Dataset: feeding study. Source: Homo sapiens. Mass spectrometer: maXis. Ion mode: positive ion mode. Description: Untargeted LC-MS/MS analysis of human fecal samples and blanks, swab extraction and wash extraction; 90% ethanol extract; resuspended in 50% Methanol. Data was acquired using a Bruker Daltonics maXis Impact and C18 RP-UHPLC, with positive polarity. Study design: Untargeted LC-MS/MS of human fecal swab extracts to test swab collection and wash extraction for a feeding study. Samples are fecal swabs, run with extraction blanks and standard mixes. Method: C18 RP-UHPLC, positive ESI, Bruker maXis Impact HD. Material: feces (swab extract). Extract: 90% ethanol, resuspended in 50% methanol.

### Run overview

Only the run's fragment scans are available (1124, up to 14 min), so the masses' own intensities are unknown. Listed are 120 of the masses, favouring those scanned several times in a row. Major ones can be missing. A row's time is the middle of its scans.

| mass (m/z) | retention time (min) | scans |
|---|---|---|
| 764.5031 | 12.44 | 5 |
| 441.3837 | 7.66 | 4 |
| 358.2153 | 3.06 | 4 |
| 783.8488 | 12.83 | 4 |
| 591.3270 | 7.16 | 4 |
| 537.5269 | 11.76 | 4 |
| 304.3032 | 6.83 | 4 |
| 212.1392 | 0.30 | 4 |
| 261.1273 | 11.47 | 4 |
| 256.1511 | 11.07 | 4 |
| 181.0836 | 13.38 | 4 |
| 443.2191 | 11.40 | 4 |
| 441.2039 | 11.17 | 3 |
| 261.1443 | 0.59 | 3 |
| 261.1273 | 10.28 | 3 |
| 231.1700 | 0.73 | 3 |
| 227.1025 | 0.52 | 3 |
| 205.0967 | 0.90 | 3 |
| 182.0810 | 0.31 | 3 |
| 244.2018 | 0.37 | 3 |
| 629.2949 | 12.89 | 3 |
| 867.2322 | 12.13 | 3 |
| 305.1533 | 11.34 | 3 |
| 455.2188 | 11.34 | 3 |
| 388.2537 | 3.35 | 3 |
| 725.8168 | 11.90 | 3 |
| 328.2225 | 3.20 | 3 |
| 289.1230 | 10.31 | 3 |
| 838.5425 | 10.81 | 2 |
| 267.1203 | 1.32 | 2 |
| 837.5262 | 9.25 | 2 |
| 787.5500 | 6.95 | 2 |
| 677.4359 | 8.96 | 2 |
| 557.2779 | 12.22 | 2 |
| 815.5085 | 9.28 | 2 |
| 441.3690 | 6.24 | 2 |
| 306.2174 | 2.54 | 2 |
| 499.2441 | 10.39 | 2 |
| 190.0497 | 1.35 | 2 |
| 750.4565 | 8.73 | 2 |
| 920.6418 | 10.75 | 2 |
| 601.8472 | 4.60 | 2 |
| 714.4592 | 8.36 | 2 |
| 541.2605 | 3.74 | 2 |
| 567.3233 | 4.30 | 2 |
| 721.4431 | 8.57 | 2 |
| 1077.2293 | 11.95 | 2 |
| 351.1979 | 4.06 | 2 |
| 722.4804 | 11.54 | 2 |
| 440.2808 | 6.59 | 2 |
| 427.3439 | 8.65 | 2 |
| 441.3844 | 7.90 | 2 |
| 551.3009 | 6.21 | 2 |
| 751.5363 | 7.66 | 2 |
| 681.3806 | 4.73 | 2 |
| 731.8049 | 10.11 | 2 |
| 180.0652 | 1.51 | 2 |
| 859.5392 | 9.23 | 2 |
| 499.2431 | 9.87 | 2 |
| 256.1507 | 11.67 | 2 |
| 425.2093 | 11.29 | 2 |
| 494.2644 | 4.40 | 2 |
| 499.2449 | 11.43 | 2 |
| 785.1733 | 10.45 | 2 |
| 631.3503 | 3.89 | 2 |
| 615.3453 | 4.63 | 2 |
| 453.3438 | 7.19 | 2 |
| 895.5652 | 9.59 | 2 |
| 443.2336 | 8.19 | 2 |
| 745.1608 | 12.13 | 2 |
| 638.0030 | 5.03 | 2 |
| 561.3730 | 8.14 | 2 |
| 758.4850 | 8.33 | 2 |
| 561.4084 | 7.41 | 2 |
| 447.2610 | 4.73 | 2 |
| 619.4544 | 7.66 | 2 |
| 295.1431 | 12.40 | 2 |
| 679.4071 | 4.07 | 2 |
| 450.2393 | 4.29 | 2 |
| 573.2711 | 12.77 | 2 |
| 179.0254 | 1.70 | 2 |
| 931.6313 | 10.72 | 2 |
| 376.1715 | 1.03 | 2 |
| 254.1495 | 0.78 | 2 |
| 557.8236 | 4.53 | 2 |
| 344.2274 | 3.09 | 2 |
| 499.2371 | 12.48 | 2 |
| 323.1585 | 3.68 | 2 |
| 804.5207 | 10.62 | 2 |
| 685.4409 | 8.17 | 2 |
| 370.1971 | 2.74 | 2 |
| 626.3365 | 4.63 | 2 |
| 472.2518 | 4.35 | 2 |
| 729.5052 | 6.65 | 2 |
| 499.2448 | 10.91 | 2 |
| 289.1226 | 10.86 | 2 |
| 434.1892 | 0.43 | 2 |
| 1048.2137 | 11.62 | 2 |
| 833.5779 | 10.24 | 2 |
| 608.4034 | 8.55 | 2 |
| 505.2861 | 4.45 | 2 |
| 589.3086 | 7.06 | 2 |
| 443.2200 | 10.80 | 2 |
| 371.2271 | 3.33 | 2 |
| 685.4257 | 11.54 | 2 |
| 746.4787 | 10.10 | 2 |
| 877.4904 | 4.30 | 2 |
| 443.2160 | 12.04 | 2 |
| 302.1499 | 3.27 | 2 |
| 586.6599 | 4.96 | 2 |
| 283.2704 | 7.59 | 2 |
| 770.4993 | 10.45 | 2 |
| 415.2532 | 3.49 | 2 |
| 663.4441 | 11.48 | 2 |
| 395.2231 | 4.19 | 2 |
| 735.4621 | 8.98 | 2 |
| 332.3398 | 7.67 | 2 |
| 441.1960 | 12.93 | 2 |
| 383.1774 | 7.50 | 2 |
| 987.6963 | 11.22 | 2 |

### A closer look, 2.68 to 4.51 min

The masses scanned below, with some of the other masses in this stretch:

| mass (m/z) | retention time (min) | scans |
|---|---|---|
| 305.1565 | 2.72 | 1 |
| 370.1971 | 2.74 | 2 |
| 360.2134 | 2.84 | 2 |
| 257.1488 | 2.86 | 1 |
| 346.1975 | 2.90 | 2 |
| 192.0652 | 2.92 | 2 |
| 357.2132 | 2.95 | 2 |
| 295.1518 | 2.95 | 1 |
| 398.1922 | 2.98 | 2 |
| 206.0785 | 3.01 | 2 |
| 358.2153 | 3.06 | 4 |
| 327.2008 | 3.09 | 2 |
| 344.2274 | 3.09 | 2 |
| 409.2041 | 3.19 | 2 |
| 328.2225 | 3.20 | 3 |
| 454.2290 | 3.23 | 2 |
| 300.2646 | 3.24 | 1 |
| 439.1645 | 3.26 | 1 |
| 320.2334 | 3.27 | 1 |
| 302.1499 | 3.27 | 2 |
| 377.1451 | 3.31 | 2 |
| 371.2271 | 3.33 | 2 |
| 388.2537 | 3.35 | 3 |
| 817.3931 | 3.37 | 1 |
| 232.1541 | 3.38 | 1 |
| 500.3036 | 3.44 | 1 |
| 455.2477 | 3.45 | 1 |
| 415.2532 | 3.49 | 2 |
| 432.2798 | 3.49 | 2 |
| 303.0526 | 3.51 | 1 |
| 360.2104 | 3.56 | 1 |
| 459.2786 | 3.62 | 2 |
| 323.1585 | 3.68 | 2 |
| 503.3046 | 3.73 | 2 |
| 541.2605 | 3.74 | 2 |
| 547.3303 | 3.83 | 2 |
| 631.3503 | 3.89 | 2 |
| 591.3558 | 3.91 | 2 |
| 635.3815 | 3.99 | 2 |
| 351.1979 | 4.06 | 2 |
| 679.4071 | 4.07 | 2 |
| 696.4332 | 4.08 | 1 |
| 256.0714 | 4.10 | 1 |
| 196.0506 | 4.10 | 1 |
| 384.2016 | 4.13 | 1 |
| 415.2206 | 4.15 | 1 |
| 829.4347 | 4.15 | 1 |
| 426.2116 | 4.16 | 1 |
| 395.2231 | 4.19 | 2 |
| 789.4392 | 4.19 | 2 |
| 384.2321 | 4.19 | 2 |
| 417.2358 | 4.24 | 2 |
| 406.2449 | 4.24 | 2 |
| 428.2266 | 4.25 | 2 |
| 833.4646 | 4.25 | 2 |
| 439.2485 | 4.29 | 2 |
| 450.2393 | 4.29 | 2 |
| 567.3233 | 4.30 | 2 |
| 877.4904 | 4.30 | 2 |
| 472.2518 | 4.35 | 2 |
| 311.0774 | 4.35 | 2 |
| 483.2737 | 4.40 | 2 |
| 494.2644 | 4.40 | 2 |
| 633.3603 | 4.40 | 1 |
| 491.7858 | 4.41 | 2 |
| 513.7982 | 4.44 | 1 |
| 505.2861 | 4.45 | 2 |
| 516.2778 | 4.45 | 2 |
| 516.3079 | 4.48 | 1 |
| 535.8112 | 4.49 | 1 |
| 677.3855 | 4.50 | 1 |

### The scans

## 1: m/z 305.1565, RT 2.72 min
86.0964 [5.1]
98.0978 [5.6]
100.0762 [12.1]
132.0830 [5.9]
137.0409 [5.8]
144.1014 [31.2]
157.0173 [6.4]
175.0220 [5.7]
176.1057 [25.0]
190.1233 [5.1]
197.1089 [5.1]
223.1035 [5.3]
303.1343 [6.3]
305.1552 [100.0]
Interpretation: By mass alone: 144.1014 C7H14NO2+, 86.0964 C5H12N+. Possible markers: 86.0964 (leucine or isoleucine immonium). No formula scored well. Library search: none.

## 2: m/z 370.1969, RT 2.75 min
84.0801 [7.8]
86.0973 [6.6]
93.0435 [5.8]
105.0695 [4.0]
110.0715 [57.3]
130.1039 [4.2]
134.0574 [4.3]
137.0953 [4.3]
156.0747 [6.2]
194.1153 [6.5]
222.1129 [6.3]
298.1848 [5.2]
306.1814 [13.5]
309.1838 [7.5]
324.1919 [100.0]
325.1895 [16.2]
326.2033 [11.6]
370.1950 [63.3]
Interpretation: Likely formula C17H27N3O6 ([M+H]+, ion C17H28N3O6+). Likely class: Carboxylic acids and derivatives.
Peak assignments:
  m/z 370.1950 precursor
  m/z 324.1919 C16H26N3O4+
  m/z 306.1814 C16H24N3O3+
  m/z 222.1129 C12H16NO3+
  m/z 137.0953 C9H13O+
  m/z 110.0715 C5H8N3+
  m/z 105.0695 C8H9+
  m/z 84.0801 C5H10N+
Candidates for C17H27N3O6 [M+H]+, with the chance of each:
  O=C(O)CCCCCCCCC(O)C(=O)NC(Cc1cnc[nH]1)C(=O)O (in silico) 9%
  O=C(O)CCCCCCCC(O)CC(=O)NC(Cc1cnc[nH]1)C(=O)O (in silico) 5%
  something else 86%

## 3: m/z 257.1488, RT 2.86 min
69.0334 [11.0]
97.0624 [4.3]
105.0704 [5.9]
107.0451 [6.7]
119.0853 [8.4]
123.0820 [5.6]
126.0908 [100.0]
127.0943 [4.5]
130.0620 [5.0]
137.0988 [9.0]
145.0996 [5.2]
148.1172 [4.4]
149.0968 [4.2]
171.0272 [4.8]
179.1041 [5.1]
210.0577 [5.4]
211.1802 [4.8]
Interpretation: By mass alone: 126.0908 C7H12NO+, 119.0853 C9H11+, 69.0334 C4H5O+. Ranked ion formulas (unconfirmed): C12H21N2O4+ 0.13. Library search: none.

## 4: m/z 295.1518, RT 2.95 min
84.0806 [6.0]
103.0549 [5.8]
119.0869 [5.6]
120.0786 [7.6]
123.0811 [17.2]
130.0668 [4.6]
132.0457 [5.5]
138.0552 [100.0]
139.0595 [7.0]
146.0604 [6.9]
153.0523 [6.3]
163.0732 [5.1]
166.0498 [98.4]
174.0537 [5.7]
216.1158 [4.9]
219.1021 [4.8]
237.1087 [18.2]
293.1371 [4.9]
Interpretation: By mass alone: 84.0806 C5H10N+. No formula scored well. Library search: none.

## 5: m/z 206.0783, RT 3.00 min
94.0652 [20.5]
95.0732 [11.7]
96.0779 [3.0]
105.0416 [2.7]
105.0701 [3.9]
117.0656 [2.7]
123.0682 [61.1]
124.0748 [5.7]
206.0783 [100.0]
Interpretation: Ion formula probably C9H13NNaO3+. This ion alone may not settle the call.
Peak assignments:
  m/z 206.0783 precursor
  m/z 124.0748 C7H10NO+
  m/z 123.0682 C7H9NO+•
  m/z 105.0701 C8H9+
  m/z 94.0652 C6H8N+

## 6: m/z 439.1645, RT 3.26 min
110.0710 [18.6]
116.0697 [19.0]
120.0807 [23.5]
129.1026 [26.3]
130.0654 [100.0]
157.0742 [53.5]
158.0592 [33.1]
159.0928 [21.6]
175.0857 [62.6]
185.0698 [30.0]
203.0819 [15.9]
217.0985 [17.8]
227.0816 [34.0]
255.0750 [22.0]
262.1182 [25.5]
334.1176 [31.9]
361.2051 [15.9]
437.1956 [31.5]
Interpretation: Likely formula C19H26N4O6S ([M+H]+, ion C19H27N4O6S+). This scan alone may not settle the call.
Peak assignments:
  m/z 334.1176 C19H16N3O3+
  m/z 262.1182 C13H16N3O3+
  m/z 227.0816 C13H11N2O2+
  m/z 203.0819 C11H11N2O2+
  m/z 175.0857 C10H11N2O+
  m/z 158.0592 C10H8NO+
  m/z 130.0654 C9H8N+
  m/z 129.1026 C6H13N2O+
  m/z 120.0807 C8H10N+
  m/z 116.0697 C5H10NO2+
  m/z 110.0710 C5H8N3+
Candidates for C19H26N4O6S [M+H]+, with the chance of each:
  CSCCC(NC(=O)C(CC1(O)C=Nc2ccccc21)NC(=O)C(N)CO)C(=O)O (in silico) 10%
  something else 90%

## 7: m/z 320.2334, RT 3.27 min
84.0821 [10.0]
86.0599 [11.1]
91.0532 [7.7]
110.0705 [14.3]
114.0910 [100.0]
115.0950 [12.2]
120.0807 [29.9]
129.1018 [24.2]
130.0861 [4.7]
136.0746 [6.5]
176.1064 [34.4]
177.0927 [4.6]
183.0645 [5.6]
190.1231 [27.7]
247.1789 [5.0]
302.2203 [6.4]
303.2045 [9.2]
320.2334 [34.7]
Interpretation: Likely formula C18H29N3O2 ([M+H]+, ion C18H30N3O2+).
Peak assignments:
  m/z 320.2334 precursor
  m/z 190.1231 C12H16NO+
  m/z 176.1064 C11H14NO+
  m/z 136.0746 C8H10NO+
  m/z 130.0861 C6H12NO2+
  m/z 129.1018 C6H13N2O+
  m/z 120.0807 C8H10N+
  m/z 114.0910 C6H12NO+
  m/z 110.0705 C5H8N3+
  m/z 91.0532 C7H7+
  m/z 86.0599 C4H8NO+

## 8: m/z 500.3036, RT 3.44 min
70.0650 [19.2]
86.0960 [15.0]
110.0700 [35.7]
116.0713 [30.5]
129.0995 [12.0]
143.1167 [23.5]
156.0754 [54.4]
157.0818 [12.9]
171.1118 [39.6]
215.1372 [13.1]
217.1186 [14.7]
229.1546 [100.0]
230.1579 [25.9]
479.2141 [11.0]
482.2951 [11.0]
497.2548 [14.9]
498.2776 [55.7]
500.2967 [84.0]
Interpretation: By mass alone: 86.0960 C5H12N+, 70.0650 C4H8N+. Possible markers: 86.0960 (leucine or isoleucine immonium), 70.0650 (proline immonium). No formula scored well. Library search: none.

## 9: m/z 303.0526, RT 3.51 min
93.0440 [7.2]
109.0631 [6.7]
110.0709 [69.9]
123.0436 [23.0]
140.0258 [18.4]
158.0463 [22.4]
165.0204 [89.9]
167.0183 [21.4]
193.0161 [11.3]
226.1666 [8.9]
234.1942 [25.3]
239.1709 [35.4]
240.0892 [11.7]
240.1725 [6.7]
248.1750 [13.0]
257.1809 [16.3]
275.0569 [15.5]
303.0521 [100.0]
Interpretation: Precursor loses CO to 275.0569. By mass alone: 123.0436 C7H7O2+, 93.0440 C5H5N2+. No formula scored well. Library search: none.

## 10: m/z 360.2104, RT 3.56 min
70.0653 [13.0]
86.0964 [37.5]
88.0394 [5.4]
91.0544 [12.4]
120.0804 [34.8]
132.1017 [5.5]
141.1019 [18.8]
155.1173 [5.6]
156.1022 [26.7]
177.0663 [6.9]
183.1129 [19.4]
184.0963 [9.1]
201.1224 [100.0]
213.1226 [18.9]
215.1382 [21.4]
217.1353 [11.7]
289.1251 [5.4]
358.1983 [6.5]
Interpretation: Likely formula C16H29N3O6 ([M+H]+, ion C16H30N3O6+). Likely class: Polypeptides.
Peak assignments:
  m/z 215.1382 C10H19N2O3+
  m/z 213.1226 C10H17N2O3+
  m/z 201.1224 C9H17N2O3+
  m/z 184.0963 C9H14NO3+
  m/z 183.1129 C9H15N2O2+
  m/z 177.0663 C9H9N2O2+
  m/z 156.1022 C8H14NO2+
  m/z 155.1173 C8H15N2O+
  m/z 141.1019 C7H13N2O+
  m/z 132.1017 C6H14NO2+
  m/z 120.0804 C8H10N+
  m/z 91.0544 C7H7+
  m/z 88.0394 C3H6NO2+
  m/z 86.0964 C5H12N+
  m/z 70.0653 C4H8N+
Candidates for C16H29N3O6 [M+H]+, with the chance of each:
  Asp-Ile-Ile, CCC(C)C(NC(=O)C(NC(=O)C(N)CC(=O)O)C(C)CC)C(=O)O 11%
  Asp-Leu-Ile, CCC(C)C(NC(=O)C(CC(C)C)NC(=O)C(N)CC(=O)O)C(=O)O 8%
  Asp-Leu-Leu, CC(C)CC(NC(=O)C(CC(C)C)NC(=O)C(N)CC(=O)O)C(=O)O 7%
  Asp-Ile-Leu, CCC(C)C(NC(=O)C(N)CC(=O)O)C(=O)NC(CC(C)C)C(=O)O 7%
  something else 67%

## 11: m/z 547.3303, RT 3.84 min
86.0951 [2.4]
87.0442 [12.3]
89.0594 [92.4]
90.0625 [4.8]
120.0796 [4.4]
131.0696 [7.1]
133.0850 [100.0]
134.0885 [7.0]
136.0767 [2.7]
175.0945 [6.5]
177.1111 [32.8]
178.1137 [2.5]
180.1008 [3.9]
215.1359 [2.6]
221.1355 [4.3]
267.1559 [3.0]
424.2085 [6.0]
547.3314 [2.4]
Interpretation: [M+H]+ of C24H50O13, probably dodecaethylene glycol, OCCOCCOCCOCCOCCOCCOCCOCCOCCOCCOCCOCCO. Likely class: Organooxygen compounds.
Peak assignments:
  m/z 547.3314 precursor
  m/z 177.1111 C8H17O4+ from *CCOCCOCCOCCO
  m/z 133.0850 C6H13O3+ from *CCOCCOCCO
  m/z 131.0696 C6H11O3+
  m/z 89.0594 C4H9O2+ from *CCOCCO
  m/z 87.0442 C4H7O2+
Candidates for C24H50O13 [M+H]+, with the chance of each:
  dodecaethylene glycol, OCCOCCOCCOCCOCCOCCOCCOCCOCCOCCOCCOCCO 81%
  something else 19%

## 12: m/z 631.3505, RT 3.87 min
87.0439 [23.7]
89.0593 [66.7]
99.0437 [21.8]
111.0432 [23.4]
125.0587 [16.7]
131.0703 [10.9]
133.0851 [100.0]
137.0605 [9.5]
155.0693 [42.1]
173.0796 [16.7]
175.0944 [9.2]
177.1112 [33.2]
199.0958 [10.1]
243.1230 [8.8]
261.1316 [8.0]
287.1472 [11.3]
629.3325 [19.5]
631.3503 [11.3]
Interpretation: Likely formula C28H54O15 ([M+H]+, ion C28H55O15+).
Peak assignments:
  m/z 631.3503 precursor
  m/z 287.1472 C14H23O6+
  m/z 261.1316 C12H21O6+
  m/z 243.1230 C12H19O5+
  m/z 199.0958 C10H15O4+
  m/z 177.1112 C8H17O4+
  m/z 173.0796 C8H13O4+
  m/z 155.0693 C8H11O3+
  m/z 133.0851 C6H13O3+
  m/z 131.0703 C6H11O3+
  m/z 125.0587 C7H9O2+
  m/z 111.0432 C6H7O2+
  m/z 99.0437 C5H7O2+
  m/z 89.0593 C4H9O2+
  m/z 87.0439 C4H7O2+
Candidates for C28H54O15 [M+H]+, with the chance of each:
  OCCOCCOCCOCCOCCOCCOC1COC2C(OCCOCCOCCOCCOCCO)COC12 (in silico) 5%
  O=C(O)CCCCC(=O)OCCOCCOCCOCCOCCOCCOCCOCCOCCOCCOCCO 4%
  O=C(CCCCC(=O)OCCOCCOCCOCCOCCOCCO)OCCOCCOCCOCCOCCO (in silico) 3%
  something else 88%

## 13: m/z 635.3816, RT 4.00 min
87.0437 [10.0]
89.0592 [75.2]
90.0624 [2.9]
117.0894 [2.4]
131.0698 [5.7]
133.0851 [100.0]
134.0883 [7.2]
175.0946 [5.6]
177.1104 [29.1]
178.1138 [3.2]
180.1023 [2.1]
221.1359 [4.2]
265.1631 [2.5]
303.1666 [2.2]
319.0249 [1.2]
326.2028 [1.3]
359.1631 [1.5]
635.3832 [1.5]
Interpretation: [M+H]+ of C28H58O15, probably HO-PEG14-OH, OCCOCCOCCOCCOCCOCCOCCOCCOCCOCCOCCOCCOCCOCCO. Likely class: Organooxygen compounds.
Peak assignments:
  m/z 635.3832 precursor
  m/z 133.0851 C6H13O3+ from *CCOCCOCCO
  m/z 131.0698 C6H11O3+
  m/z 89.0592 C4H9O2+ from *CCOCCO
  m/z 87.0437 C4H7O2+
Candidates for C28H58O15 [M+H]+, with the chance of each:
  HO-PEG14-OH, OCCOCCOCCOCCOCCOCCOCCOCCOCCOCCOCCOCCOCCOCCO 82%
  something else 18%

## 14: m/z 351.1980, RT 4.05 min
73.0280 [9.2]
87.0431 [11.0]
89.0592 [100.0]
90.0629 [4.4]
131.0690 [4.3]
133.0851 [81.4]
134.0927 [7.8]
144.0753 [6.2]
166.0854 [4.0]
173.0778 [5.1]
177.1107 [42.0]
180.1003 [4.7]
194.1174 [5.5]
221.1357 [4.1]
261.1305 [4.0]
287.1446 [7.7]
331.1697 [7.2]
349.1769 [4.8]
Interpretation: By mass alone: 89.0592 C4H9O2+, 73.0280 C3H5O2+. Possible markers: 89.0592 (polyethylene glycol unit). No formula scored well. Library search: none.

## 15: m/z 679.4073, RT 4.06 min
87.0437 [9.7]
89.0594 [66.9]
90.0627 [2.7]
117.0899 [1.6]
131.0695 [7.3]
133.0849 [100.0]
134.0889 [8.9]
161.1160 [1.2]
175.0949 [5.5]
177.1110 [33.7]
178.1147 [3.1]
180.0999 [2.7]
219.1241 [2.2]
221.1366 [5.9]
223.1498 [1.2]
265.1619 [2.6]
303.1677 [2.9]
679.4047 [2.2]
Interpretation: [M+H]+ of C30H62O16; best candidate, uncertain: HO-PEG15-OH, OCCOCCOCCOCCOCCOCCOCCOCCOCCOCCOCCOCCOCCOCCOCCO. Likely class: Organooxygen compounds.
Peak assignments:
  m/z 679.4047 precursor
  m/z 177.1110 C8H17O4+
  m/z 133.0849 C6H13O3+
  m/z 131.0695 C6H11O3+
  m/z 89.0594 C4H9O2+
  m/z 87.0437 C4H7O2+
Candidates for C30H62O16 [M+H]+, with the chance of each:
  HO-PEG15-OH, OCCOCCOCCOCCOCCOCCOCCOCCOCCOCCOCCOCCOCCOCCOCCO 69%
  something else 31%

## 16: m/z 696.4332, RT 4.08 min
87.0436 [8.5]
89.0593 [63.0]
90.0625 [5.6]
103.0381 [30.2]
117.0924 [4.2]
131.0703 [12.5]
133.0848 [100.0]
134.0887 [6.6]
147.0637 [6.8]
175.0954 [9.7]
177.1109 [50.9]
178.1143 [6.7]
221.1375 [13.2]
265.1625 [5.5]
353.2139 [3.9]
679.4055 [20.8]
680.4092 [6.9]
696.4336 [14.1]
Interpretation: Comes out with scan 15, and together they fit one molecule, C30H62O16, as [M+H]+ there and [M+NH4]+ here. [M+NH4]+ of C30H62O16, probably HO-PEG15-OH, OCCOCCOCCOCCOCCOCCOCCOCCOCCOCCOCCOCCOCCOCCOCCO. Likely class: Organooxygen compounds.
Peak assignments:
  m/z 696.4336 precursor
  m/z 221.1375 C10H21O5+ from *CCOCCOCCOCCOCCO
  m/z 177.1109 C8H17O4+ from *CCOCCOCCOCCO
  m/z 175.0954 C8H15O4+
  m/z 133.0848 C6H13O3+ from *CCOCCOCCO
  m/z 131.0703 C6H11O3+
  m/z 103.0381 C4H7O3+
  m/z 89.0593 C4H9O2+ from *CCOCCO
  m/z 87.0436 C4H7O2+
Candidates for C30H62O16 [M+NH4]+, with the chance of each:
  HO-PEG15-OH, OCCOCCOCCOCCOCCOCCOCCOCCOCCOCCOCCOCCOCCOCCOCCO 74%
  something else 26%

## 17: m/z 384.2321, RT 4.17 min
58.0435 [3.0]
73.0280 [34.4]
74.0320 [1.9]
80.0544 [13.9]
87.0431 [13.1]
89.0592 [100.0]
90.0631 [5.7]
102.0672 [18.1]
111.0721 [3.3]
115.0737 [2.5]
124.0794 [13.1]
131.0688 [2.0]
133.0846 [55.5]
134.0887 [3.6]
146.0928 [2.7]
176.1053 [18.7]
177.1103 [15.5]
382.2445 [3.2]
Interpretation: By mass alone: 89.0592 C4H9O2+, 73.0280 C3H5O2+. Possible markers: 89.0592 (polyethylene glycol unit). No formula scored well. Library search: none.

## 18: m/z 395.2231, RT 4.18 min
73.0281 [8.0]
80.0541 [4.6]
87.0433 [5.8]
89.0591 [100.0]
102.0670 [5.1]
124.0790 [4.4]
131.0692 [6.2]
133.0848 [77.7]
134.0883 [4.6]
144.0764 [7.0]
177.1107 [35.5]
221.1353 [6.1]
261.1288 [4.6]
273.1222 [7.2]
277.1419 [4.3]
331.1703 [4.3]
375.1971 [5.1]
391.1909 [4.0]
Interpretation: Likely magnesium adduct ion: MgC18H33N3O5+.

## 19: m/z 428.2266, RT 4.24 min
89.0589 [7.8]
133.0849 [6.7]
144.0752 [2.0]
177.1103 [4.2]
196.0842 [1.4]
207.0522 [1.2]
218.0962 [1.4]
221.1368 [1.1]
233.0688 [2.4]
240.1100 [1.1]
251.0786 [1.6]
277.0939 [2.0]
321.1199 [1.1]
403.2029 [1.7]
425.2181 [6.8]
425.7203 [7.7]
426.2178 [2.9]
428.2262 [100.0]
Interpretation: By mass alone: 89.0589 C4H9O2+. Possible markers: 89.0589 (polyethylene glycol unit). No formula scored well. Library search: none.

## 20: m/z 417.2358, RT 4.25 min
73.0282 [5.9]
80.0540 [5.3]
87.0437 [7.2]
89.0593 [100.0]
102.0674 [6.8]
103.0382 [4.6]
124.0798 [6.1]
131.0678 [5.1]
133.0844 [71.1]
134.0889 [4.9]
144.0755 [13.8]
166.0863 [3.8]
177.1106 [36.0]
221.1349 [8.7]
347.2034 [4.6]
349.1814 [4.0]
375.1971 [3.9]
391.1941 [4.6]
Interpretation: Likely magnesium adduct ion: MgC13H37N4O9+.

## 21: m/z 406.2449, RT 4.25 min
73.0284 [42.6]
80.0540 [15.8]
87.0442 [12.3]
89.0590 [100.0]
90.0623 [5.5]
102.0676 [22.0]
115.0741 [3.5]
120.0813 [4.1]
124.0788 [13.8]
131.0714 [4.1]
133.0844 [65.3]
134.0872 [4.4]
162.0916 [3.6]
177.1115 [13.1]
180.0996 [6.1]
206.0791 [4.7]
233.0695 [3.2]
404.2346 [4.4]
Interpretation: By mass alone: 89.0590 C4H9O2+, 87.0442 C4H7O2+, 73.0284 C3H5O2+. Possible markers: 89.0590 (polyethylene glycol unit). No formula scored well. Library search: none.

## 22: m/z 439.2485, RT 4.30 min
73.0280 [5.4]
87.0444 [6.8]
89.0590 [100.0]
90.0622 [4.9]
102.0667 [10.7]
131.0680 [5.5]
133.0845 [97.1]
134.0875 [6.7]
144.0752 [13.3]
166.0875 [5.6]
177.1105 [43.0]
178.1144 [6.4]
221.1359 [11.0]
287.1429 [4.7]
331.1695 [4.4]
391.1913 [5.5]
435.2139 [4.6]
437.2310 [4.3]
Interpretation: By mass alone: 89.0590 C4H9O2+, 87.0444 C4H7O2+, 73.0280 C3H5O2+. Possible markers: 89.0590 (polyethylene glycol unit). No formula scored well. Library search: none.

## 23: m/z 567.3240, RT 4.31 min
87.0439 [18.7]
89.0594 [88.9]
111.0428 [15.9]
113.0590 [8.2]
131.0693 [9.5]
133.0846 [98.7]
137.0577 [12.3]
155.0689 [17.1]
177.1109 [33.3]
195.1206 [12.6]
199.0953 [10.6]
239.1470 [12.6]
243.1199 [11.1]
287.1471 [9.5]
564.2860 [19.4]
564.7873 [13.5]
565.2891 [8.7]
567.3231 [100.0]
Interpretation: By mass alone: 89.0594 C4H9O2+, 87.0439 C4H7O2+. Possible markers: 89.0594 (polyethylene glycol unit). No formula scored well. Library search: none.

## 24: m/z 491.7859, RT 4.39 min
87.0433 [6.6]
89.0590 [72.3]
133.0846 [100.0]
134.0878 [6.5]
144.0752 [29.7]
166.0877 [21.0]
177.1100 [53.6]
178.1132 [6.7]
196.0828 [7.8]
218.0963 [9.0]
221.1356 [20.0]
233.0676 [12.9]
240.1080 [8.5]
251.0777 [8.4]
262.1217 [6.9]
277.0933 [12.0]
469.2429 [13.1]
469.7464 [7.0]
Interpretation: By mass alone: 89.0590 C4H9O2+, 87.0433 C4H7O2+. Possible markers: 89.0590 (polyethylene glycol unit). No formula scored well. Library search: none.

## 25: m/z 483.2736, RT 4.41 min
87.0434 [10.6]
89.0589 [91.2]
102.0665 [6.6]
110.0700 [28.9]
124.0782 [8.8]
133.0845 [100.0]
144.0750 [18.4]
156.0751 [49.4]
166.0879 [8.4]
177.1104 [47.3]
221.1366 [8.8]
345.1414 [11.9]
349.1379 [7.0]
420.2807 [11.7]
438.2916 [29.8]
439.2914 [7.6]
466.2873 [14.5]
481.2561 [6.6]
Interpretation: By mass alone: 89.0589 C4H9O2+, 87.0434 C4H7O2+. Possible markers: 89.0589 (polyethylene glycol unit). No formula scored well. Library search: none.

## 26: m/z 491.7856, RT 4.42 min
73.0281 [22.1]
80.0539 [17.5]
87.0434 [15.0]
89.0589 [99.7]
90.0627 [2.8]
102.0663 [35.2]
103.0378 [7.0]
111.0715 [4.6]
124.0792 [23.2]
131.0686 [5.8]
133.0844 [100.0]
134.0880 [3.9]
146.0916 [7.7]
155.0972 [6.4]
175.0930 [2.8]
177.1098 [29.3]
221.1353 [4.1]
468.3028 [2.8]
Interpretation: By mass alone: 146.0916 C5H12N3O2+, 102.0663 C3H8N3O+, 89.0589 C4H9O2+, 87.0434 C4H7O2+, 73.0281 C3H5O2+. Possible markers: 89.0589 (polyethylene glycol unit). No formula scored well. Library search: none.

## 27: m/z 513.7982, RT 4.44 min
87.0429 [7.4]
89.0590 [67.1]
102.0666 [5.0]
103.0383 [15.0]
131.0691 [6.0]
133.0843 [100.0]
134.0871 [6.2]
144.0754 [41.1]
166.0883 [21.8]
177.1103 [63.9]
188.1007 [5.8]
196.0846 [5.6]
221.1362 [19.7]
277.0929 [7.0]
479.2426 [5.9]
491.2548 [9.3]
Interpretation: By mass alone: 103.0383 C4H7O3+, 89.0590 C4H9O2+. Possible markers: 89.0590 (polyethylene glycol unit). No formula scored well. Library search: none.

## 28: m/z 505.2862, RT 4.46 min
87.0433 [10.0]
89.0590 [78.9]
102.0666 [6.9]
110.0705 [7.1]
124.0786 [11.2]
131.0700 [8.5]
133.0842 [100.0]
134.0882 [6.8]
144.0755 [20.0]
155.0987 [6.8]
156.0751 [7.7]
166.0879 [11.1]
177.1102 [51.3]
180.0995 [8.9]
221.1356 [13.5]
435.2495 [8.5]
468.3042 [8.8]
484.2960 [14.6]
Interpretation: Ion formula probably C21H45O13+. This scan alone may not settle the call. Some main peaks are unassigned, so the spectrum may be mixed.

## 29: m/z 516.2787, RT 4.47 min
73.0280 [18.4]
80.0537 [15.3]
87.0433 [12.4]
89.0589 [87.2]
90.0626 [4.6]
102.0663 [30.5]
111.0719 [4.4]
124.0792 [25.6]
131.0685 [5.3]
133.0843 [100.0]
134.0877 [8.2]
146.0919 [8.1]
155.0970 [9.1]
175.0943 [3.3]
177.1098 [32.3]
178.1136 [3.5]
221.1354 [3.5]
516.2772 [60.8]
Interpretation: By mass alone: 146.0919 C5H12N3O2+, 102.0663 C3H8N3O+, 89.0589 C4H9O2+, 87.0433 C4H7O2+, 73.0280 C3H5O2+. Possible markers: 89.0589 (polyethylene glycol unit). No formula scored well. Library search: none.

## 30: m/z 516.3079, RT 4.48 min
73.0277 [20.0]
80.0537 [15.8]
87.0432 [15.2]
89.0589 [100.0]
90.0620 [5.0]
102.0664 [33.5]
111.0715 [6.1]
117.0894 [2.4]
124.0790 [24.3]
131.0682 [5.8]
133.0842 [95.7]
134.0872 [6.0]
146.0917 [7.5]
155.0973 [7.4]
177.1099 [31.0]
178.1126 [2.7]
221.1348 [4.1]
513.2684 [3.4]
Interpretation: By mass alone: 146.0917 C5H12N3O2+, 89.0589 C4H9O2+, 87.0432 C4H7O2+, 73.0277 C3H5O2+. Possible markers: 89.0589 (polyethylene glycol unit). No formula scored well. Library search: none.

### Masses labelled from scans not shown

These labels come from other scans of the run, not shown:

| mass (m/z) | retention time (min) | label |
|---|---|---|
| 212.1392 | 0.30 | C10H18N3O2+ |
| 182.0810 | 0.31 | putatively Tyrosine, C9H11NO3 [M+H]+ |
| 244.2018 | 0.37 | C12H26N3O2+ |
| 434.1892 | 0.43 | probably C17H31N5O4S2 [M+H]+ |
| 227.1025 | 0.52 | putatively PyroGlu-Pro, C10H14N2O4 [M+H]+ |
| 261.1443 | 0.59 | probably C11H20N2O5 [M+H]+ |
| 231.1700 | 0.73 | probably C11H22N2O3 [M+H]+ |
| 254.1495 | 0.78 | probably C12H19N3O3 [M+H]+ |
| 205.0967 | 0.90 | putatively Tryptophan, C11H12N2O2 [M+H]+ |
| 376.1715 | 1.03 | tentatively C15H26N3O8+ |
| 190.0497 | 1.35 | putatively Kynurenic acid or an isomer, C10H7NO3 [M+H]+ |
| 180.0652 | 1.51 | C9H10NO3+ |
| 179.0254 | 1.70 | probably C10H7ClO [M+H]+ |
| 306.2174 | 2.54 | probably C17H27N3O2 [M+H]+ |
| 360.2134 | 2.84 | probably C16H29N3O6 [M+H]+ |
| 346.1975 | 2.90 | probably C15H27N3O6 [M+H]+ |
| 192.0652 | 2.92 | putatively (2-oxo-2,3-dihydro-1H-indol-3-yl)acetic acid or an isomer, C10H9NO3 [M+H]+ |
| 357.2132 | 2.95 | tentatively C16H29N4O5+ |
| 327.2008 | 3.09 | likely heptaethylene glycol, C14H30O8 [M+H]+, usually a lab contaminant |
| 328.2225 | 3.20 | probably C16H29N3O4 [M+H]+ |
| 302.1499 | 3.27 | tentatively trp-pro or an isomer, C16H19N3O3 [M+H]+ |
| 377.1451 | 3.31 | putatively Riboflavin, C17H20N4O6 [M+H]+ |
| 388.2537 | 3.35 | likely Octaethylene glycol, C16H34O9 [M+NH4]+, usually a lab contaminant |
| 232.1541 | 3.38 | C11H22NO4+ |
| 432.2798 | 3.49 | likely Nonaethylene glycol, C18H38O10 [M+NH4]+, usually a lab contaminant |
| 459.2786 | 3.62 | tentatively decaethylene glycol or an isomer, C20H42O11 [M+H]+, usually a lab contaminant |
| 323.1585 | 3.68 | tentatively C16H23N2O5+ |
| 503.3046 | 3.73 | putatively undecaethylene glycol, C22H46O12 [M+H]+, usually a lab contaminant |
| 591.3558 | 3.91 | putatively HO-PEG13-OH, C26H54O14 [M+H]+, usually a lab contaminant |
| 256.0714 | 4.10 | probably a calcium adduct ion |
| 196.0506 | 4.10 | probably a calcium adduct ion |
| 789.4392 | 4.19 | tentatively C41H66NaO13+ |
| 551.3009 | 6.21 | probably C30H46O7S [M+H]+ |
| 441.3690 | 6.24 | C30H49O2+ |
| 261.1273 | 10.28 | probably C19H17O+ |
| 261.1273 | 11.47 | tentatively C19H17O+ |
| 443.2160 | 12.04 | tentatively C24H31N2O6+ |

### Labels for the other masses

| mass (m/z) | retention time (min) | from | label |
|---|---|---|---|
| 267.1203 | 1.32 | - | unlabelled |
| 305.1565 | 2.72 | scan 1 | unlabelled |
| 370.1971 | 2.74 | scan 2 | probably C17H27N3O6 [M+H]+ |
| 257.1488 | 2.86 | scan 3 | unlabelled |
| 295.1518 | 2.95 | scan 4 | unlabelled |
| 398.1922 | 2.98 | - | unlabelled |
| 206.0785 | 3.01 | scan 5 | tentatively C9H13NNaO3+ |
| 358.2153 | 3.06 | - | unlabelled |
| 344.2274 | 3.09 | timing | probably [M+NH4]+ of the molecule that gives 327.2008 (likely heptaethylene glycol), usually a lab contaminant |
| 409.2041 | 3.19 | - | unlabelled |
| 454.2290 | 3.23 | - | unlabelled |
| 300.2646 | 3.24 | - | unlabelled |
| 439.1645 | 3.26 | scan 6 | probably C19H26N4O6S [M+H]+ |
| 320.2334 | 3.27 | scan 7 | probably C18H29N3O2 [M+H]+ |
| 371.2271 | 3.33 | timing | probably [M+H]+ of the molecule that gives 388.2537 (likely Octaethylene glycol), usually a lab contaminant |
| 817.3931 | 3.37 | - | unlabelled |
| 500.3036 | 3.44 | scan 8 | unlabelled |
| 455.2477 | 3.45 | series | probably an ethoxylated polymer, one of a series 44.026 Da apart in neutral mass |
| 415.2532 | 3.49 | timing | probably [M+H]+ of the molecule that gives 432.2798 (likely Nonaethylene glycol), usually a lab contaminant |
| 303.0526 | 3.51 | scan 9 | unlabelled |
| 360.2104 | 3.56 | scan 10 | probably C16H29N3O6 [M+H]+ |
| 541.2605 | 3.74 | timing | probably [M+K]+ of the molecule that gives 503.3046 (putatively undecaethylene glycol), usually a lab contaminant |
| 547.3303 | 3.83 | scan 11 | likely dodecaethylene glycol, C24H50O13 [M+H]+, usually a lab contaminant |
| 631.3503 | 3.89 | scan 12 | probably C28H54O15 [M+H]+, in a PEG-type series, so probably a contaminant |
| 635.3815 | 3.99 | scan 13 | likely HO-PEG14-OH, C28H58O15 [M+H]+, usually a lab contaminant |
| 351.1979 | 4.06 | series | probably an ethoxylated polymer, one of a series 44.026 Da apart in neutral mass |
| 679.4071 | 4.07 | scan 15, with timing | probably [M+H]+ of the molecule that gives 696.4332 (likely HO-PEG15-OH), usually a lab contaminant |
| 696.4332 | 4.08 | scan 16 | likely HO-PEG15-OH, C30H62O16 [M+NH4]+, usually a lab contaminant |
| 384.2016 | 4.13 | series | probably an ethoxylated polymer, one of a series 44.026 Da apart in neutral mass |
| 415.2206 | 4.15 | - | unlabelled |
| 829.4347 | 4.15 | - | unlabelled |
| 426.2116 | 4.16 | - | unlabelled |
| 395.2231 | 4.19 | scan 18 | probably a magnesium adduct ion, in a PEG-type series, so probably a contaminant |
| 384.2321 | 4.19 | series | probably an ethoxylated polymer, one of a series 44.026 Da apart in neutral mass |
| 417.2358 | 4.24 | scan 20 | probably a magnesium adduct ion, in a PEG-type series, so probably a contaminant |
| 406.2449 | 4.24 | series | probably an ethoxylated polymer, one of a series 44.026 Da apart in neutral mass |
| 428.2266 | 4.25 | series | probably an ethoxylated polymer, one of a series 44.026 Da apart in neutral mass |
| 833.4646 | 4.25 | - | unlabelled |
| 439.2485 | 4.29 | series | probably an ethoxylated polymer, one of a series 44.026 Da apart in neutral mass |
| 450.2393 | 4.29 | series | probably an ethoxylated polymer, one of a series 44.026 Da apart in neutral mass |
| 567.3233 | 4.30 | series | probably an ethoxylated polymer, one of a series 44.026 Da apart in neutral mass |
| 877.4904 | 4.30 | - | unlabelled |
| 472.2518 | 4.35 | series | probably an ethoxylated polymer, one of a series 44.026 Da apart in neutral mass |
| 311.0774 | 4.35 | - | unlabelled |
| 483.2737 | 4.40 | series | probably an ethoxylated polymer, one of a series 44.026 Da apart in neutral mass |
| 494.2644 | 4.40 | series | probably an ethoxylated polymer, one of a series 44.026 Da apart in neutral mass |
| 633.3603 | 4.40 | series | probably an ethoxylated polymer, one of a series 44.026 Da apart in neutral mass |
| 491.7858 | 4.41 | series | probably an ethoxylated polymer, one of a series 44.026 Da apart in neutral mass |
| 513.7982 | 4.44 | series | probably an ethoxylated polymer, one of a series 44.026 Da apart in neutral mass |
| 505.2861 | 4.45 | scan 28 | tentatively C21H45O13+ (the spectrum may be mixed), in a PEG-type series, so probably a contaminant |
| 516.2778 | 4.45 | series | probably an ethoxylated polymer, one of a series 44.026 Da apart in neutral mass |
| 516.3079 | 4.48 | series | probably an ethoxylated polymer, one of a series 44.026 Da apart in neutral mass |
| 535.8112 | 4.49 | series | probably an ethoxylated polymer, one of a series 44.026 Da apart in neutral mass |
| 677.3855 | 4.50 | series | probably an ethoxylated polymer, one of a series 44.026 Da apart in neutral mass |
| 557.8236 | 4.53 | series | probably an ethoxylated polymer, one of a series 44.026 Da apart in neutral mass |
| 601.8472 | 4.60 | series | probably an ethoxylated polymer, one of a series 44.026 Da apart in neutral mass |
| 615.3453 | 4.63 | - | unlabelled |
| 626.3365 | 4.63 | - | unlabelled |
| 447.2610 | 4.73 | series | probably an ethoxylated polymer, one of a series 44.026 Da apart in neutral mass |
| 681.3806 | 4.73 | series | probably an ethoxylated polymer, one of a series 44.026 Da apart in neutral mass |
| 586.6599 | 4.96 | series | probably an ethoxylated polymer, one of a series 44.026 Da apart in neutral mass |
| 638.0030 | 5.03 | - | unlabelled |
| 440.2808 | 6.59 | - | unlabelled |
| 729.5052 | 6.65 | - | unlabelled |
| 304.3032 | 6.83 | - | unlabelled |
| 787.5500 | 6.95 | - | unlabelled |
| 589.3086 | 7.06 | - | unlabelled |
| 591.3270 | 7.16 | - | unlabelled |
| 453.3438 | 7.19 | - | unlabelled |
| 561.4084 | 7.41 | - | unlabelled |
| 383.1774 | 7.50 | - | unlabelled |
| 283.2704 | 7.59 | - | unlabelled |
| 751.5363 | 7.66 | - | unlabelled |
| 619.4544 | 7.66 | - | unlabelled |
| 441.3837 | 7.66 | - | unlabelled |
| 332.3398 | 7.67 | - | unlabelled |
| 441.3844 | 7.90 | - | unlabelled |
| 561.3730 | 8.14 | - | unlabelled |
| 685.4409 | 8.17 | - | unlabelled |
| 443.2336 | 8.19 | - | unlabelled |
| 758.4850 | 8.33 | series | probably an ethoxylated polymer, one of a series 44.026 Da apart in neutral mass |
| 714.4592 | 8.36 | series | probably an ethoxylated polymer, one of a series 44.026 Da apart in neutral mass |
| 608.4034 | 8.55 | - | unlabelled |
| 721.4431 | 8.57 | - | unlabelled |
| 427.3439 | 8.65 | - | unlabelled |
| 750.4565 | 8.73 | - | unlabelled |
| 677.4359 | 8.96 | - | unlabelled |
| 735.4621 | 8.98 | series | probably an ethoxylated polymer, one of a series 44.026 Da apart in neutral mass |
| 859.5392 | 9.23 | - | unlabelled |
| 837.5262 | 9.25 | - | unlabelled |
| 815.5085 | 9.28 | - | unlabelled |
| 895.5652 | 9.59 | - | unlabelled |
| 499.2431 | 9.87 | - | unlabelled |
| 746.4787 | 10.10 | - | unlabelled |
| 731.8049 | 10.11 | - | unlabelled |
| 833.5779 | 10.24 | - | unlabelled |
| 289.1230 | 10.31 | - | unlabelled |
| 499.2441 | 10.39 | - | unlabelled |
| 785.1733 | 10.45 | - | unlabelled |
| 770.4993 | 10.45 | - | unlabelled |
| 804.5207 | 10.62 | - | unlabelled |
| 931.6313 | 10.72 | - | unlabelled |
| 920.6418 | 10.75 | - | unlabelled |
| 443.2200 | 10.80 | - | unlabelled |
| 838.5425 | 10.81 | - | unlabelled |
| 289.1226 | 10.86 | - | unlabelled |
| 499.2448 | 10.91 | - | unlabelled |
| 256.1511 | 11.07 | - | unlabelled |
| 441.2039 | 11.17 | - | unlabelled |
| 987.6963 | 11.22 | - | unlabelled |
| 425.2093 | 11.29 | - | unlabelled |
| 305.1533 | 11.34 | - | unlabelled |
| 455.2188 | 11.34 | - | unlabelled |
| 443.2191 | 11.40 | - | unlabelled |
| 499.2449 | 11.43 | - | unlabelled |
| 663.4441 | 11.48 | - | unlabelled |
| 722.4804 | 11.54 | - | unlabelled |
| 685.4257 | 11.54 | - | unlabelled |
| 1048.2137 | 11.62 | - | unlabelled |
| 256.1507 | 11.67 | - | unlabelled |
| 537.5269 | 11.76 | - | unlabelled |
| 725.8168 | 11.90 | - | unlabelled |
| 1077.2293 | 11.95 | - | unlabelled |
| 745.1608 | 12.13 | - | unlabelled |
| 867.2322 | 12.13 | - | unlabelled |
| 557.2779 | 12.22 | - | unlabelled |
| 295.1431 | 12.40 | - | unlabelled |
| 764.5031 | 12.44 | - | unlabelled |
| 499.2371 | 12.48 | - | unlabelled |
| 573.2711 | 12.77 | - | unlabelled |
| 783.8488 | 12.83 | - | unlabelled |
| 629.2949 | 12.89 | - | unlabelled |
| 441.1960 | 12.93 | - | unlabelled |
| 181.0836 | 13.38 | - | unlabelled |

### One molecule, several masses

- At 3.09 min, 2 masses probably come from one molecule, likely heptaethylene glycol (C14H30O8), usually a lab contaminant: 327.2008 [M+H]+ and 344.2274 [M+NH4]+.
- At 3.35 min, 2 masses probably come from one molecule, likely Octaethylene glycol (C16H34O9), usually a lab contaminant: 388.2537 [M+NH4]+ and 371.2271 [M+H]+.
- At 3.49 min, 2 masses probably come from one molecule, likely Nonaethylene glycol (C18H38O10), usually a lab contaminant: 432.2798 [M+NH4]+ and 415.2532 [M+H]+.
- At 3.73 min, 2 masses probably come from one molecule, putatively undecaethylene glycol (C22H46O12), usually a lab contaminant: 503.3046 [M+H]+ and 541.2605 [M+K]+.
- At 4.08 min, 2 masses probably come from one molecule, likely HO-PEG15-OH (C30H62O16), usually a lab contaminant: 696.4332 [M+NH4]+ and 679.4071 [M+H]+.